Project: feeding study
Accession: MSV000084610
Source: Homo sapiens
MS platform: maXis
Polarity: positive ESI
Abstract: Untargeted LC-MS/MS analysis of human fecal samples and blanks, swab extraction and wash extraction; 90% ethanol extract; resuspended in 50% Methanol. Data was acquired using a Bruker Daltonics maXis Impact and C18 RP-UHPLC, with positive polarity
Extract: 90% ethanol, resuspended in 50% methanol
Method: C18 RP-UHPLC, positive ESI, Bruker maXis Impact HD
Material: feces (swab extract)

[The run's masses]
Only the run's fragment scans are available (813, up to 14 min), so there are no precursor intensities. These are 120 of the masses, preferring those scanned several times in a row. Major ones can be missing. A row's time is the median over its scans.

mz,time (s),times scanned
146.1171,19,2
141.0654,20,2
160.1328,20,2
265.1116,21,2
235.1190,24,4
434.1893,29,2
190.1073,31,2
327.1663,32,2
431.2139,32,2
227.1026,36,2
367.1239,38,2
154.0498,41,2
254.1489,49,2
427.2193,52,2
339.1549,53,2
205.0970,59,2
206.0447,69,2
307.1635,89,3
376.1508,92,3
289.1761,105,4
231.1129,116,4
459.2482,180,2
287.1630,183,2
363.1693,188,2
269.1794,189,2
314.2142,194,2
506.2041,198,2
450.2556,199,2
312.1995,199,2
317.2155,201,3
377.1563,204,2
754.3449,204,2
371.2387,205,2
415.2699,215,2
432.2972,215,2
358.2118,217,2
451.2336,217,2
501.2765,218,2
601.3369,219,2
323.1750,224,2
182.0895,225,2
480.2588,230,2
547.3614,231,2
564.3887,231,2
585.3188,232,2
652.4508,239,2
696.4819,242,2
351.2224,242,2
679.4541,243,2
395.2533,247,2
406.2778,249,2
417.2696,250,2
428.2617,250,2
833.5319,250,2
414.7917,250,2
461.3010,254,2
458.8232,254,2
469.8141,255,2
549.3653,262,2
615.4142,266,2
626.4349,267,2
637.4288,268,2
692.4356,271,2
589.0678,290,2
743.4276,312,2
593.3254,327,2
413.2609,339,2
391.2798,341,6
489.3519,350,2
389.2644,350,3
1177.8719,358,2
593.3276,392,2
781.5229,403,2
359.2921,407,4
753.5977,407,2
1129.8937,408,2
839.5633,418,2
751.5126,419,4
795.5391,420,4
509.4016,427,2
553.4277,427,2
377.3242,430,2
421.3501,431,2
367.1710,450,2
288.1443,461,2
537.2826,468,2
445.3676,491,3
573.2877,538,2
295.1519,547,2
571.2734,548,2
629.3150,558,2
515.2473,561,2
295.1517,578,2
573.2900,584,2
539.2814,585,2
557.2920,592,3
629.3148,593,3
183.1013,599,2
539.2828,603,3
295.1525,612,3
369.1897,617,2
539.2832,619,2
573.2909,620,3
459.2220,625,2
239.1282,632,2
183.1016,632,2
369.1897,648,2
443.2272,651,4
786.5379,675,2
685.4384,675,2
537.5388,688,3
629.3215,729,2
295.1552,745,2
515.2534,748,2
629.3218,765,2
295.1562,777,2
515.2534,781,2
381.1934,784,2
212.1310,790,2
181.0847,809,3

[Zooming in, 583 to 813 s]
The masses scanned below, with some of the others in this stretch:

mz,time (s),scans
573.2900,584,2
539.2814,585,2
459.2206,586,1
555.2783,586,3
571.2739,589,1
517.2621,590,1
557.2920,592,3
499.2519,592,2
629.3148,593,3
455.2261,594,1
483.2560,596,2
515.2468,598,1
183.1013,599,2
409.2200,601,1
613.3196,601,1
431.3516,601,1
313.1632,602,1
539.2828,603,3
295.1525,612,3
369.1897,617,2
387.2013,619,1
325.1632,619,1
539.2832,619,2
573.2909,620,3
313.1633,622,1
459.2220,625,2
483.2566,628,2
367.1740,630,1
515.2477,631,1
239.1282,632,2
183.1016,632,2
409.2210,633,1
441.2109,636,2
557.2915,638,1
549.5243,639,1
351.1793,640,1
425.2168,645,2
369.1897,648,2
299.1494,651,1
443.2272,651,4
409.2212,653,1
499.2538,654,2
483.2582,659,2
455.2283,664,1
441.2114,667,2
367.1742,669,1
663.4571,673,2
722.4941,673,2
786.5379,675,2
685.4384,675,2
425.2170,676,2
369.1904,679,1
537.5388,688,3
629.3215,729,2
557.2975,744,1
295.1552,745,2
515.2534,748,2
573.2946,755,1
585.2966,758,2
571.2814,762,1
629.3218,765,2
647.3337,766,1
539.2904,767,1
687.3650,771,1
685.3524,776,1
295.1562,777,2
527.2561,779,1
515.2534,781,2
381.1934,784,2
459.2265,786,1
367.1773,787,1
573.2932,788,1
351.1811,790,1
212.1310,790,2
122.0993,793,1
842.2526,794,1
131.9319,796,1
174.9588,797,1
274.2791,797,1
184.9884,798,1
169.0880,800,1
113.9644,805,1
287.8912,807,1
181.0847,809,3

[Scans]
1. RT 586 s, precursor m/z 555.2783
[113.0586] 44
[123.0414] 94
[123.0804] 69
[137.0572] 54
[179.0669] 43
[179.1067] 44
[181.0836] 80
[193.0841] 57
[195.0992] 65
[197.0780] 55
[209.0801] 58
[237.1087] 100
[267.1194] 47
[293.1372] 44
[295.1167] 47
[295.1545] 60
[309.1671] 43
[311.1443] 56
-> Tentative formulas, best first: C26H44NaO11+, score 0.09.

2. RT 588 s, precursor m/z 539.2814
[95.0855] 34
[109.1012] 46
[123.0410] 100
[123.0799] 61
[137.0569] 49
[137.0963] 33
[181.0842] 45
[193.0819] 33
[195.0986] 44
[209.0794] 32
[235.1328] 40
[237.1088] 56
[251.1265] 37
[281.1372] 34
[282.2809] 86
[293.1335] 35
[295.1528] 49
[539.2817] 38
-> By mass alone: 109.1012 C8H13+, 95.0855 C7H11+.

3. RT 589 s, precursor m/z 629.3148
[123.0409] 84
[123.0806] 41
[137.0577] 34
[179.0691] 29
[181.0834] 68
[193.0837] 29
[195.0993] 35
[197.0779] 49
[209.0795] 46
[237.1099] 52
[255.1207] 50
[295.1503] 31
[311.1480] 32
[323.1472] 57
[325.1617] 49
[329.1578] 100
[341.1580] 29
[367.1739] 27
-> Tentative formulas, best first: C29H50NaO13+, score 0.10.

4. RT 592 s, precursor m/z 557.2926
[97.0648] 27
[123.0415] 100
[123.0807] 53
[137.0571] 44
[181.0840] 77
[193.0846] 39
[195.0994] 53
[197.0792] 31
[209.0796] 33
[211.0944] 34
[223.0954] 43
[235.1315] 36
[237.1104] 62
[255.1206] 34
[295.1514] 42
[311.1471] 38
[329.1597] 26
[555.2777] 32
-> Tentative formulas, best first: C26H46NaO11+, score 0.13.

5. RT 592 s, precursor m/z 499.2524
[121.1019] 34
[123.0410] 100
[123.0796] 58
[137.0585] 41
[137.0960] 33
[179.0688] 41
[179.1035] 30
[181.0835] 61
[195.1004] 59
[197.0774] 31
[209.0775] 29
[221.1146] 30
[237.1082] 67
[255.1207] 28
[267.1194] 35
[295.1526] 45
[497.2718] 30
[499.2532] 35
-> By mass alone: 121.1019 C9H13+.

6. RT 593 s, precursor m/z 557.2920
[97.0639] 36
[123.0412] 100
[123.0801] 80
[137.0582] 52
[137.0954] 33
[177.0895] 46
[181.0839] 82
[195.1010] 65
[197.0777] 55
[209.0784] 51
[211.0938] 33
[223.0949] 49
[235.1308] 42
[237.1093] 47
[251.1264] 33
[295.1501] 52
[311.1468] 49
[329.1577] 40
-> Tentative formulas, best first: C26H46NaO11+, score 0.11.

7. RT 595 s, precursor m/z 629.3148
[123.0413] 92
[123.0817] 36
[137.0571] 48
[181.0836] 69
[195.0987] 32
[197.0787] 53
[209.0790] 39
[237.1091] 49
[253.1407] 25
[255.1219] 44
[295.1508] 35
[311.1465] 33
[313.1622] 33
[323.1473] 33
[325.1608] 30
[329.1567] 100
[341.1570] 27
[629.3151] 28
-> Tentative formulas, best first: C29H50NaO13+, score 0.10. By mass alone: 123.0817 C8H11O+.

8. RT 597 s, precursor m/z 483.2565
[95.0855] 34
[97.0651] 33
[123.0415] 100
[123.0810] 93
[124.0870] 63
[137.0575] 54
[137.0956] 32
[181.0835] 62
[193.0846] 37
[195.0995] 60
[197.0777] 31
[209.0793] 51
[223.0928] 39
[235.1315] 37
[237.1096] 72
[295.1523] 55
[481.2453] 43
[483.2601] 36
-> By mass alone: 95.0855 C7H11+.

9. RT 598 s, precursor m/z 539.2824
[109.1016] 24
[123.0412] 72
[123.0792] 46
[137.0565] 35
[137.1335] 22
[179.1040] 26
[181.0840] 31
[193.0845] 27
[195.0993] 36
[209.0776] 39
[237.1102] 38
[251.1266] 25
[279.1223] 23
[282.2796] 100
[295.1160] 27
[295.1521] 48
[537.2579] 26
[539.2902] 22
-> Best ion formula, uncertain: C26H44NaO10+. The call may need more than this one scan. (p = 0.54).
Annotated peaks: 109.1016 C8H13+; 123.0412 C5H8NaO2+; 137.0565 C6H10NaO2+; 137.1335 C10H17+; 179.1040 C9H16NaO2+; 209.0776 C9H14NaO4+

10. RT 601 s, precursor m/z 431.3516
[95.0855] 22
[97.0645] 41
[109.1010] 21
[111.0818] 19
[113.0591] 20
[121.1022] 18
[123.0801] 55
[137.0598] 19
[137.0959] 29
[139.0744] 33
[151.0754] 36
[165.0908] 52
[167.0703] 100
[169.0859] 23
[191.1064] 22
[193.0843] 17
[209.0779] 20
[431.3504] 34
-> Tentative formulas, best first: C28H47O3+, score 0.70. If C28H47O3+: fragment formulas: 193.0843 C11H13O3+, 191.1064 C12H15O2+, 169.0859 C9H13O3+, 167.0703 C9H11O3+, 165.0908 C10H13O2+, 151.0754 C9H11O2+, 139.0744 C8H11O2+, 137.0959 C9H13O+, 137.0598 C8H9O2+, 123.0801 C8H11O+, 121.1022 C9H13+, 113.0591 C6H9O2+, 111.0818 C7H11O+, 109.1010 C8H13+, 97.0645 C6H9O+, 95.0855 C7H11+.

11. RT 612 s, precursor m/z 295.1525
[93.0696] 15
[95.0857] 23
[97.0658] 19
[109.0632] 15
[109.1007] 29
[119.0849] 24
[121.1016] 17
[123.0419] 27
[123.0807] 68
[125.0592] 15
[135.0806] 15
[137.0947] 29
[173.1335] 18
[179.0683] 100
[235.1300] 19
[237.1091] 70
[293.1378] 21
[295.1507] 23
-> Best ion formula, uncertain: C16H23O5+. The call may need more than this one scan. (p = 0.54).
Annotated peaks: 93.0696 C7H9+; 95.0857 C7H11+; 97.0658 C6H9O+; 109.0632 C7H9O+; 109.1007 C8H13+; 119.0849 C9H11+; 121.1016 C9H13+; 123.0807 C8H11O+; 125.0592 C7H9O2+; 135.0806 C9H11O+; 137.0947 C9H13O+; 173.1335 C13H17+; 179.0683 C10H11O3+; 235.1300 C14H19O3+ loss of C2H4O2; 237.1091 C13H17O4+ loss of C3H6O; 295.1507 C16H23O5+ precursor

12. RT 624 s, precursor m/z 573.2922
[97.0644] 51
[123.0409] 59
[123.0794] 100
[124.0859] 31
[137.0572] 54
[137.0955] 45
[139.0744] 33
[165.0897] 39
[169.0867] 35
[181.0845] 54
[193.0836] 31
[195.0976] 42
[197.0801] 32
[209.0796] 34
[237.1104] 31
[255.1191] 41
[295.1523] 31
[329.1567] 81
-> Unknown.

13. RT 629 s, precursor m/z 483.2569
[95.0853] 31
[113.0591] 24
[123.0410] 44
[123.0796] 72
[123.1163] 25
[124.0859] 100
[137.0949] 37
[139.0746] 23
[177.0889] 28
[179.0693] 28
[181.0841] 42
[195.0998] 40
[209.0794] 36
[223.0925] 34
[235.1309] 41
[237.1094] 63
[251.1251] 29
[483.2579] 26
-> Tentative formulas, best first: C23H40NaO9+, score 0.13.

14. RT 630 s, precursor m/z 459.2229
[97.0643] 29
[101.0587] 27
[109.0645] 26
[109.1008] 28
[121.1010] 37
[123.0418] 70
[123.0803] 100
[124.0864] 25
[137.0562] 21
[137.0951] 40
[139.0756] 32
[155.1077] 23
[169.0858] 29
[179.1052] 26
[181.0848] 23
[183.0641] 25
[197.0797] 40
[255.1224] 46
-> Best ion formula, uncertain: C20H36NaO10+. Another ion of the same compound would help confirm this. (p = 0.71).
Annotated peaks: 97.0643 C6H9O+; 101.0587 C5H9O2+; 109.0645 C7H9O+; 109.1008 C8H13+; 121.1010 C9H13+; 123.0418 C5H8NaO2+; 123.0803 C8H11O+; 137.0562 C6H10NaO2+; 137.0951 C9H13O+; 139.0756 C8H11O2+; 155.1077 C9H15O2+; 169.0858 C9H13O3+; 255.1224 C13H19O5+

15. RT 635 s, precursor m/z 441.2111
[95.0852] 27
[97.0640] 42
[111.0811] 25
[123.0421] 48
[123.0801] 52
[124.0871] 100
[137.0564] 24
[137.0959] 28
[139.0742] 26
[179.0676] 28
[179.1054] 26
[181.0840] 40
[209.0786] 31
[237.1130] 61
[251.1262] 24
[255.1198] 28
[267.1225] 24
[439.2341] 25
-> No confident match or formula.

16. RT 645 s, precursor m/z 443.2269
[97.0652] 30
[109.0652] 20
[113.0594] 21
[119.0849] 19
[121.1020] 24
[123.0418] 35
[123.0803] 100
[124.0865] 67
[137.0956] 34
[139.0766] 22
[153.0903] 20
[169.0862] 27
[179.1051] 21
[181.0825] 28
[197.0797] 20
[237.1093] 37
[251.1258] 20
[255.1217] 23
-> Best ion formula, uncertain: C20H36NaO9+. A better scan would help confirm this. (p = 0.67).
Annotated peaks: 97.0652 C6H9O+; 109.0652 C7H9O+; 113.0594 C6H9O2+; 119.0849 C9H11+; 121.1020 C9H13+; 123.0418 C5H8NaO2+; 123.0803 C8H11O+; 137.0956 C9H13O+; 139.0766 C8H11O2+; 153.0903 C9H13O2+; 169.0862 C9H13O3+; 181.0825 C8H14NaO3+; 251.1258 C12H20NaO4+

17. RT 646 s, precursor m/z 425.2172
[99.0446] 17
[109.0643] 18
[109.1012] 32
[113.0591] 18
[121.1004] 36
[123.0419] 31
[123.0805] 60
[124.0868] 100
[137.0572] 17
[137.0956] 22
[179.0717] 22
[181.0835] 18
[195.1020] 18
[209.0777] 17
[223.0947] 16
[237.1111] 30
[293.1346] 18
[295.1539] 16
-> Tentative formulas, best first: C23H29N4O4+, score 0.17. By mass alone: 109.1012 C8H13+.

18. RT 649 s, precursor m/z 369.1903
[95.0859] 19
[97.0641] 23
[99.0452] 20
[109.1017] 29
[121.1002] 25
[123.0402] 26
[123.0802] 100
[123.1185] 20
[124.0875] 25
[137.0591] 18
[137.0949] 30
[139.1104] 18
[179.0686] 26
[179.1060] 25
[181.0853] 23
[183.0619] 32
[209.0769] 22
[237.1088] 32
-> Best ion formula, uncertain: C17H30NaO7+. A better scan would help confirm this. (p = 0.64).
Annotated peaks: 95.0859 C7H11+; 97.0641 C6H9O+; 99.0452 C5H7O2+; 109.1017 C8H13+; 121.1002 C9H13+; 123.0402 C5H8NaO2+; 123.0802 C8H11O+; 137.0591 C8H9O2+; 179.1060 C11H15O2+; 181.0853 C10H13O3+; 183.0619 C7H12NaO4+; 209.0769 C9H14NaO4+; 237.1088 C11H18NaO4+

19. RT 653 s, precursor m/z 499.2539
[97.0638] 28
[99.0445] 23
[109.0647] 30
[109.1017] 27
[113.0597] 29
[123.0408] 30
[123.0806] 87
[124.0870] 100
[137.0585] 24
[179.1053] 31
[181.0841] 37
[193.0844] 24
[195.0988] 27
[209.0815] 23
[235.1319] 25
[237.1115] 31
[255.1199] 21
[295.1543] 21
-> Best ion formula, uncertain: C23H40NaO10+. (p = 0.56).
Annotated peaks: 99.0445 C5H7O2+; 109.0647 C7H9O+; 109.1017 C8H13+; 113.0597 C6H9O2+; 123.0408 C5H8NaO2+; 123.0806 C8H11O+; 195.0988 C9H16NaO3+; 209.0815 C11H13O4+; 295.1543 C16H23O5+

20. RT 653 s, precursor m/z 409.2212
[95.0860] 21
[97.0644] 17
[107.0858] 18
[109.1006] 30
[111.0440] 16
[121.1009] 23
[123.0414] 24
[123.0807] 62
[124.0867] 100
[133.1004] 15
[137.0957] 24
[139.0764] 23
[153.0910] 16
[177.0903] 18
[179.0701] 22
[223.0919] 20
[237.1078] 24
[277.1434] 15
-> By mass alone: 107.0858 C8H11+, 95.0860 C7H11+.

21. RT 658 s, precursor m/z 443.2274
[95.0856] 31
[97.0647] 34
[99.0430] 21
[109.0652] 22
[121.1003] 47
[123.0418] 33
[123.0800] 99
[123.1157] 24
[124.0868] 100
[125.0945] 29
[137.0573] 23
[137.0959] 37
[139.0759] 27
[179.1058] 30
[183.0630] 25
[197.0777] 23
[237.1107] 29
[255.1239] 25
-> Tentative formulas, best first: C23H31N4O5+, score 0.13. By mass alone: 95.0856 C7H11+.

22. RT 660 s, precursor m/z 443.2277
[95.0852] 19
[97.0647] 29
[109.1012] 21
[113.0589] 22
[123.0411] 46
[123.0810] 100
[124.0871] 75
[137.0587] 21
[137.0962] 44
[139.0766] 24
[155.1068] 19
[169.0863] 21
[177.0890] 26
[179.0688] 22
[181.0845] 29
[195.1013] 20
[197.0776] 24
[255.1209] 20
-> Best ion formula, uncertain: C22H35O9+. The call may need more than this one scan. (p = 0.64).
Annotated peaks: 95.0852 C7H11+; 97.0647 C6H9O+; 109.1012 C8H13+; 113.0589 C6H9O2+; 123.0810 C8H11O+; 137.0587 C8H9O2+; 137.0962 C9H13O+; 139.0766 C8H11O2+; 155.1068 C9H15O2+; 169.0863 C9H13O3+; 177.0890 C11H13O2+; 179.0688 C10H11O3+; 181.0845 C10H13O3+; 195.1013 C11H15O3+; 255.1209 C13H19O5+

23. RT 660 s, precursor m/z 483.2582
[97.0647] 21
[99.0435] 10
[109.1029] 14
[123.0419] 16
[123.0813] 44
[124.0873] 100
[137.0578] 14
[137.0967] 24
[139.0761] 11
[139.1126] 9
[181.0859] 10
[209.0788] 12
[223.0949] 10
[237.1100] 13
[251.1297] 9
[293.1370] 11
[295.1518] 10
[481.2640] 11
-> Tentative formulas, best first: C25H39O9+, score 0.31.

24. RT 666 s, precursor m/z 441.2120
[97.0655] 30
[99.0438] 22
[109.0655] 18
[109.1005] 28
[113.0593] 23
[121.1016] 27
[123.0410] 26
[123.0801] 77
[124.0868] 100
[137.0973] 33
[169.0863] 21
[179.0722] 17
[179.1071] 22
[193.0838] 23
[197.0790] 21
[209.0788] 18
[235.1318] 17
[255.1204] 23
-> Tentative formulas, best first: C23H29N4O5+, score 0.13. By mass alone: 137.0973 C9H13O+, 121.1016 C9H13+.

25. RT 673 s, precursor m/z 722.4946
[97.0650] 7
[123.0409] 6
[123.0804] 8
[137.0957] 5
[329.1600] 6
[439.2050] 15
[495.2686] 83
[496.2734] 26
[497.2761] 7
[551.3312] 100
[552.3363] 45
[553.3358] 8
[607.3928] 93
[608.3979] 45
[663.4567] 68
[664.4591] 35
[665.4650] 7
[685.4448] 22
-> Tentative formulas, best first: C37H73NO10P+, score 0.28.

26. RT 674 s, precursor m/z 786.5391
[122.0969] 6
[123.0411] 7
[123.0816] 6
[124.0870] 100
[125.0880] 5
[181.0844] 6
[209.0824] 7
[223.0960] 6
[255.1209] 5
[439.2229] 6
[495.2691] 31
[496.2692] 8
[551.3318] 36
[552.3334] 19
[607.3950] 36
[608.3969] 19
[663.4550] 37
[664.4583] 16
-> By mass alone: 123.0816 C8H11O+, 122.0969 C8H12N+.

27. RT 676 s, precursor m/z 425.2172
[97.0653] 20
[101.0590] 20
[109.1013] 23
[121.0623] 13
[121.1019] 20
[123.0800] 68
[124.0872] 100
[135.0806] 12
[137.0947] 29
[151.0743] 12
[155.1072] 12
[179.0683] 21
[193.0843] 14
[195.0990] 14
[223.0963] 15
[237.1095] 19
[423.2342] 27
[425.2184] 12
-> Tentative formulas, best first: C22H33O8+, score 0.56; C23H29N4O4+, score 0.15. Top candidate: [M+H]+ of C22H32O8. If C22H33O8+: fragment formulas: 237.1095 C13H17O4+, 223.0963 C12H15O4+, 195.0990 C11H15O3+, 193.0843 C11H13O3+, 179.0683 C10H11O3+, 155.1072 C9H15O2+, 151.0743 C9H11O2+, 137.0947 C9H13O+, 135.0806 C9H11O+, 123.0800 C8H11O+, 121.1019 C9H13+, 109.1013 C8H13+, 101.0590 C5H9O2+, 97.0653 C6H9O+.

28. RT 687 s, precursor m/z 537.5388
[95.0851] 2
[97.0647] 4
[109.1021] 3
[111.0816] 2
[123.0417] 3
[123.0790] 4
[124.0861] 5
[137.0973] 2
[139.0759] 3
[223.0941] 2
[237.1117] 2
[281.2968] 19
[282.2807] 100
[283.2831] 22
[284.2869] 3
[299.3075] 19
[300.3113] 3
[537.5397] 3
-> [M+H]+ of C34H68N2O2; a weak lead is N-[2-(hexadecanoylamino)ethyl]hexadecanamide, CCCCCCCCCCCCCCCC(=O)NCCNC(=O)CCCCCCCCCCCCCCC or something close to it. (p = 0.65). Class: Fatty Acyls.
Annotated peaks: 281.2968 C18H37N2+; 282.2807 C18H36NO+; 299.3075 C18H39N2O+; 537.5397 C34H69N2O2+ precursor

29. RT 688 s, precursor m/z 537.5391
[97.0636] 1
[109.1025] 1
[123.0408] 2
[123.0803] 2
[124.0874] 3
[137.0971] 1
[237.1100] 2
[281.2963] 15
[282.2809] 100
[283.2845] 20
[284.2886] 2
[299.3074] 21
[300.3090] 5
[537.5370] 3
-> [M+H]+ of C34H68N2O2; a weak lead is N-[2-(hexadecanoylamino)ethyl]hexadecanamide, CCCCCCCCCCCCCCCC(=O)NCCNC(=O)CCCCCCCCCCCCCCC or something close to it. (p = 0.68). Class: Fatty Acyls.
Annotated peaks: 281.2963 C18H37N2+; 282.2809 C18H36NO+; 299.3074 C18H39N2O+; 537.5370 C34H69N2O2+ precursor

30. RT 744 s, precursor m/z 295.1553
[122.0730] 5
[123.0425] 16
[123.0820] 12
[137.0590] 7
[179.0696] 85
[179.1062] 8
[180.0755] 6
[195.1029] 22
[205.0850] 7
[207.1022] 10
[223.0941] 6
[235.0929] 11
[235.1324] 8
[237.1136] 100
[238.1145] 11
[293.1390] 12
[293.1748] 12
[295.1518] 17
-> Tentative formulas, best first: C16H23O5+, score 0.34.

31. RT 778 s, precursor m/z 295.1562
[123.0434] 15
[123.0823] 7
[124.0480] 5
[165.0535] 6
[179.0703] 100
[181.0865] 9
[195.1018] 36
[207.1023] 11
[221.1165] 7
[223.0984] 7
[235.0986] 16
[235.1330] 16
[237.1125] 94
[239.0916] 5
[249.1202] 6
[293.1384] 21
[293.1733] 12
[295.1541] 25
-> Tentative formulas, best first: C16H23O5+, score 0.13. Neutral losses: C2H4O2 to 235.1330.

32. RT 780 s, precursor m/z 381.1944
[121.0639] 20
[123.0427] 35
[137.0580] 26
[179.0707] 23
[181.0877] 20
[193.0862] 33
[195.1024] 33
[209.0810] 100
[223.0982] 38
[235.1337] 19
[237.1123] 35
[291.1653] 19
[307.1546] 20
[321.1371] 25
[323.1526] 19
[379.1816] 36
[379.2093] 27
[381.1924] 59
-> Best ion formula, uncertain: C20H29O7+. The call may need more than this one scan. (p = 0.51).
Annotated peaks: 121.0639 C8H9O+; 123.0427 C7H7O2+; 137.0580 C8H9O2+; 179.0707 C10H11O3+; 193.0862 C11H13O3+; 195.1024 C11H15O3+; 209.0810 C11H13O4+; 223.0982 C12H15O4+; 235.1337 C14H19O3+; 237.1123 C13H17O4+; 307.1546 C17H23O5+ loss of C3H6O2; 381.1924 C20H29O7+ precursor

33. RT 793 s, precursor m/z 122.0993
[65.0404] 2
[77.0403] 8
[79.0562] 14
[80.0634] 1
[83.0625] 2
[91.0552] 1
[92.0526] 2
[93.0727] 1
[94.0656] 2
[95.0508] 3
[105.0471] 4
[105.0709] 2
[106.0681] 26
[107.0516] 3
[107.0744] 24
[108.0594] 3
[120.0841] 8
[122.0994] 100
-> Neutral losses: C2H7N to 77.0403.

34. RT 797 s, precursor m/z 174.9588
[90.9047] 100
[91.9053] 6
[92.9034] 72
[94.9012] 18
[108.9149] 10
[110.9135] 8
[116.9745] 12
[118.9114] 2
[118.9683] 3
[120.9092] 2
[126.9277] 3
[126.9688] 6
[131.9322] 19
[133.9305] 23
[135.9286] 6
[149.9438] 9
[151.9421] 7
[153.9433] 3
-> Likely inorganic or metal-containing ion. (p = 0.80)

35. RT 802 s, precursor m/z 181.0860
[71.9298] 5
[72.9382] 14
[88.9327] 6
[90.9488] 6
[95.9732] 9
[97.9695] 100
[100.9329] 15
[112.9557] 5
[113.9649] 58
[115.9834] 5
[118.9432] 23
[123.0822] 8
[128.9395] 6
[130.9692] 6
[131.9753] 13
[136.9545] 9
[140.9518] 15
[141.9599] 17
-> Likely inorganic or metal-containing ion. (p = 0.80)

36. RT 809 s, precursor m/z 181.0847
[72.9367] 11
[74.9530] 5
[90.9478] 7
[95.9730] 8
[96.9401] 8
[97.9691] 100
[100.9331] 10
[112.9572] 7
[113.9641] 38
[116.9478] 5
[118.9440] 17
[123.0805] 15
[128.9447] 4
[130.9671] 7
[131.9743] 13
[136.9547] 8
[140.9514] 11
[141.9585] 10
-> Likely inorganic or metal-containing ion. (p = 0.80)

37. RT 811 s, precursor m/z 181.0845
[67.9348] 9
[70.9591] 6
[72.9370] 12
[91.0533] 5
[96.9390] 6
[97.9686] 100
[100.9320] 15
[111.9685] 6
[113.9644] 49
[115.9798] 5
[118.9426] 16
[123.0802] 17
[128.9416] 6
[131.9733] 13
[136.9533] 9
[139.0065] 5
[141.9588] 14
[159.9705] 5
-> Likely inorganic or metal-containing ion. (p = 0.80)

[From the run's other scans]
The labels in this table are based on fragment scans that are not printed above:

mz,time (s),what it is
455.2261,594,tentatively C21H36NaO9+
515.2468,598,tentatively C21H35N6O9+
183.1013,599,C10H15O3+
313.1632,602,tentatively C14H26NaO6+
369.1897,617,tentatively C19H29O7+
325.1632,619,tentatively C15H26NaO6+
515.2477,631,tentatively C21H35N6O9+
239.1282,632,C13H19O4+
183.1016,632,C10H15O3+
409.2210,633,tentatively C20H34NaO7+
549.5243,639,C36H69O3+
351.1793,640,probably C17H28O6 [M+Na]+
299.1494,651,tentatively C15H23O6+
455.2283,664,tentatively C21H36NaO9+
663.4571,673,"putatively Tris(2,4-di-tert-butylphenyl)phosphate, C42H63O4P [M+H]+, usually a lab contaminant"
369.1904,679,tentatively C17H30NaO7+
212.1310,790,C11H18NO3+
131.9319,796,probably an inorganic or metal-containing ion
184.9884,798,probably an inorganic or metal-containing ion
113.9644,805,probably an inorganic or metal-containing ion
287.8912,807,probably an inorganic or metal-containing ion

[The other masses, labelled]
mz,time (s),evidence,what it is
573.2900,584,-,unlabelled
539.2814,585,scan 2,unlabelled
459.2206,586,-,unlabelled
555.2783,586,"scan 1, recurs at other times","unlabelled (perhaps background, or a peak's tail)"
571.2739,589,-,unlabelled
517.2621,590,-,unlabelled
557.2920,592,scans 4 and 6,unlabelled
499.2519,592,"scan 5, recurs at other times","unlabelled (perhaps background, or a peak's tail)"
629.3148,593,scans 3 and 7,unlabelled
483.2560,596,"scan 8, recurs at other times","unlabelled (perhaps background, or a peak's tail)"
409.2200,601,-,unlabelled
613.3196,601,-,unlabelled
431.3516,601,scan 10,unlabelled
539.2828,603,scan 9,tentatively C26H44NaO10+
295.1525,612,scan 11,tentatively C16H23O5+
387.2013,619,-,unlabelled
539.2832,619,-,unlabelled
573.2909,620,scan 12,unlabelled
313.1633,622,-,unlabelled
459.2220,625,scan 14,tentatively C20H36NaO10+
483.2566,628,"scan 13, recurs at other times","unlabelled (perhaps background, or a peak's tail)"
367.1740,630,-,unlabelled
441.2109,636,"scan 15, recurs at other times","unlabelled (perhaps background, or a peak's tail)"
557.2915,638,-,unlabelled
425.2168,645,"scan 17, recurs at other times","unlabelled (perhaps background, or a peak's tail)"
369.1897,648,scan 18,tentatively C17H30NaO7+
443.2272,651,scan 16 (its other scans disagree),tentatively C20H36NaO9+
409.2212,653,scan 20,unlabelled
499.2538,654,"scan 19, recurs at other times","tentatively C23H40NaO10+ (perhaps background, or a peak's tail)"
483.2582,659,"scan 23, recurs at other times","unlabelled (perhaps background, or a peak's tail)"
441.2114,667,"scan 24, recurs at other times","unlabelled (perhaps background, or a peak's tail)"
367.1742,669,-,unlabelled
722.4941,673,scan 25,unlabelled
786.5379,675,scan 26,unlabelled
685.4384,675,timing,"probably [M+Na]+ of the molecule that gives 663.4571 (putatively Tris(2,4-di-tert-butylphenyl)phosphate), usually a lab contaminant"
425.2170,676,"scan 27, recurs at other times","unlabelled (perhaps background, or a peak's tail)"
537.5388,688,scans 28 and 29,"tentatively N-[2-(hexadecanoylamino)ethyl]hexadecanamide or an isomer, C34H68N2O2 [M+H]+, usually a lab contaminant"
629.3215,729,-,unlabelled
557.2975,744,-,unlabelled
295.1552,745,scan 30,unlabelled
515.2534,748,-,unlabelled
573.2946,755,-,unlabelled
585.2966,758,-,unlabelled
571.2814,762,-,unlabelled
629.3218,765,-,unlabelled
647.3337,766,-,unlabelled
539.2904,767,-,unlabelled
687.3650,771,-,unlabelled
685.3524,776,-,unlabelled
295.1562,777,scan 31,unlabelled
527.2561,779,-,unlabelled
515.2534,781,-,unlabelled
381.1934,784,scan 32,tentatively C20H29O7+
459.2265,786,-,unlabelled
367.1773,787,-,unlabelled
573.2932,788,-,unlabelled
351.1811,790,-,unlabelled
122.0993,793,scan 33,unlabelled
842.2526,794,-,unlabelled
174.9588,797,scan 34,probably an inorganic or metal-containing ion
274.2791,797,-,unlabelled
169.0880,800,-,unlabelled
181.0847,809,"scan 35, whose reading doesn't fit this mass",unlabelled

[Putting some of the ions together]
- At 673 s, 2 masses probably come from one molecule, putatively Tris(2,4-di-tert-butylphenyl)phosphate (C42H63O4P), usually a lab contaminant: 663.4571 [M+H]+ and 685.4384 [M+Na]+.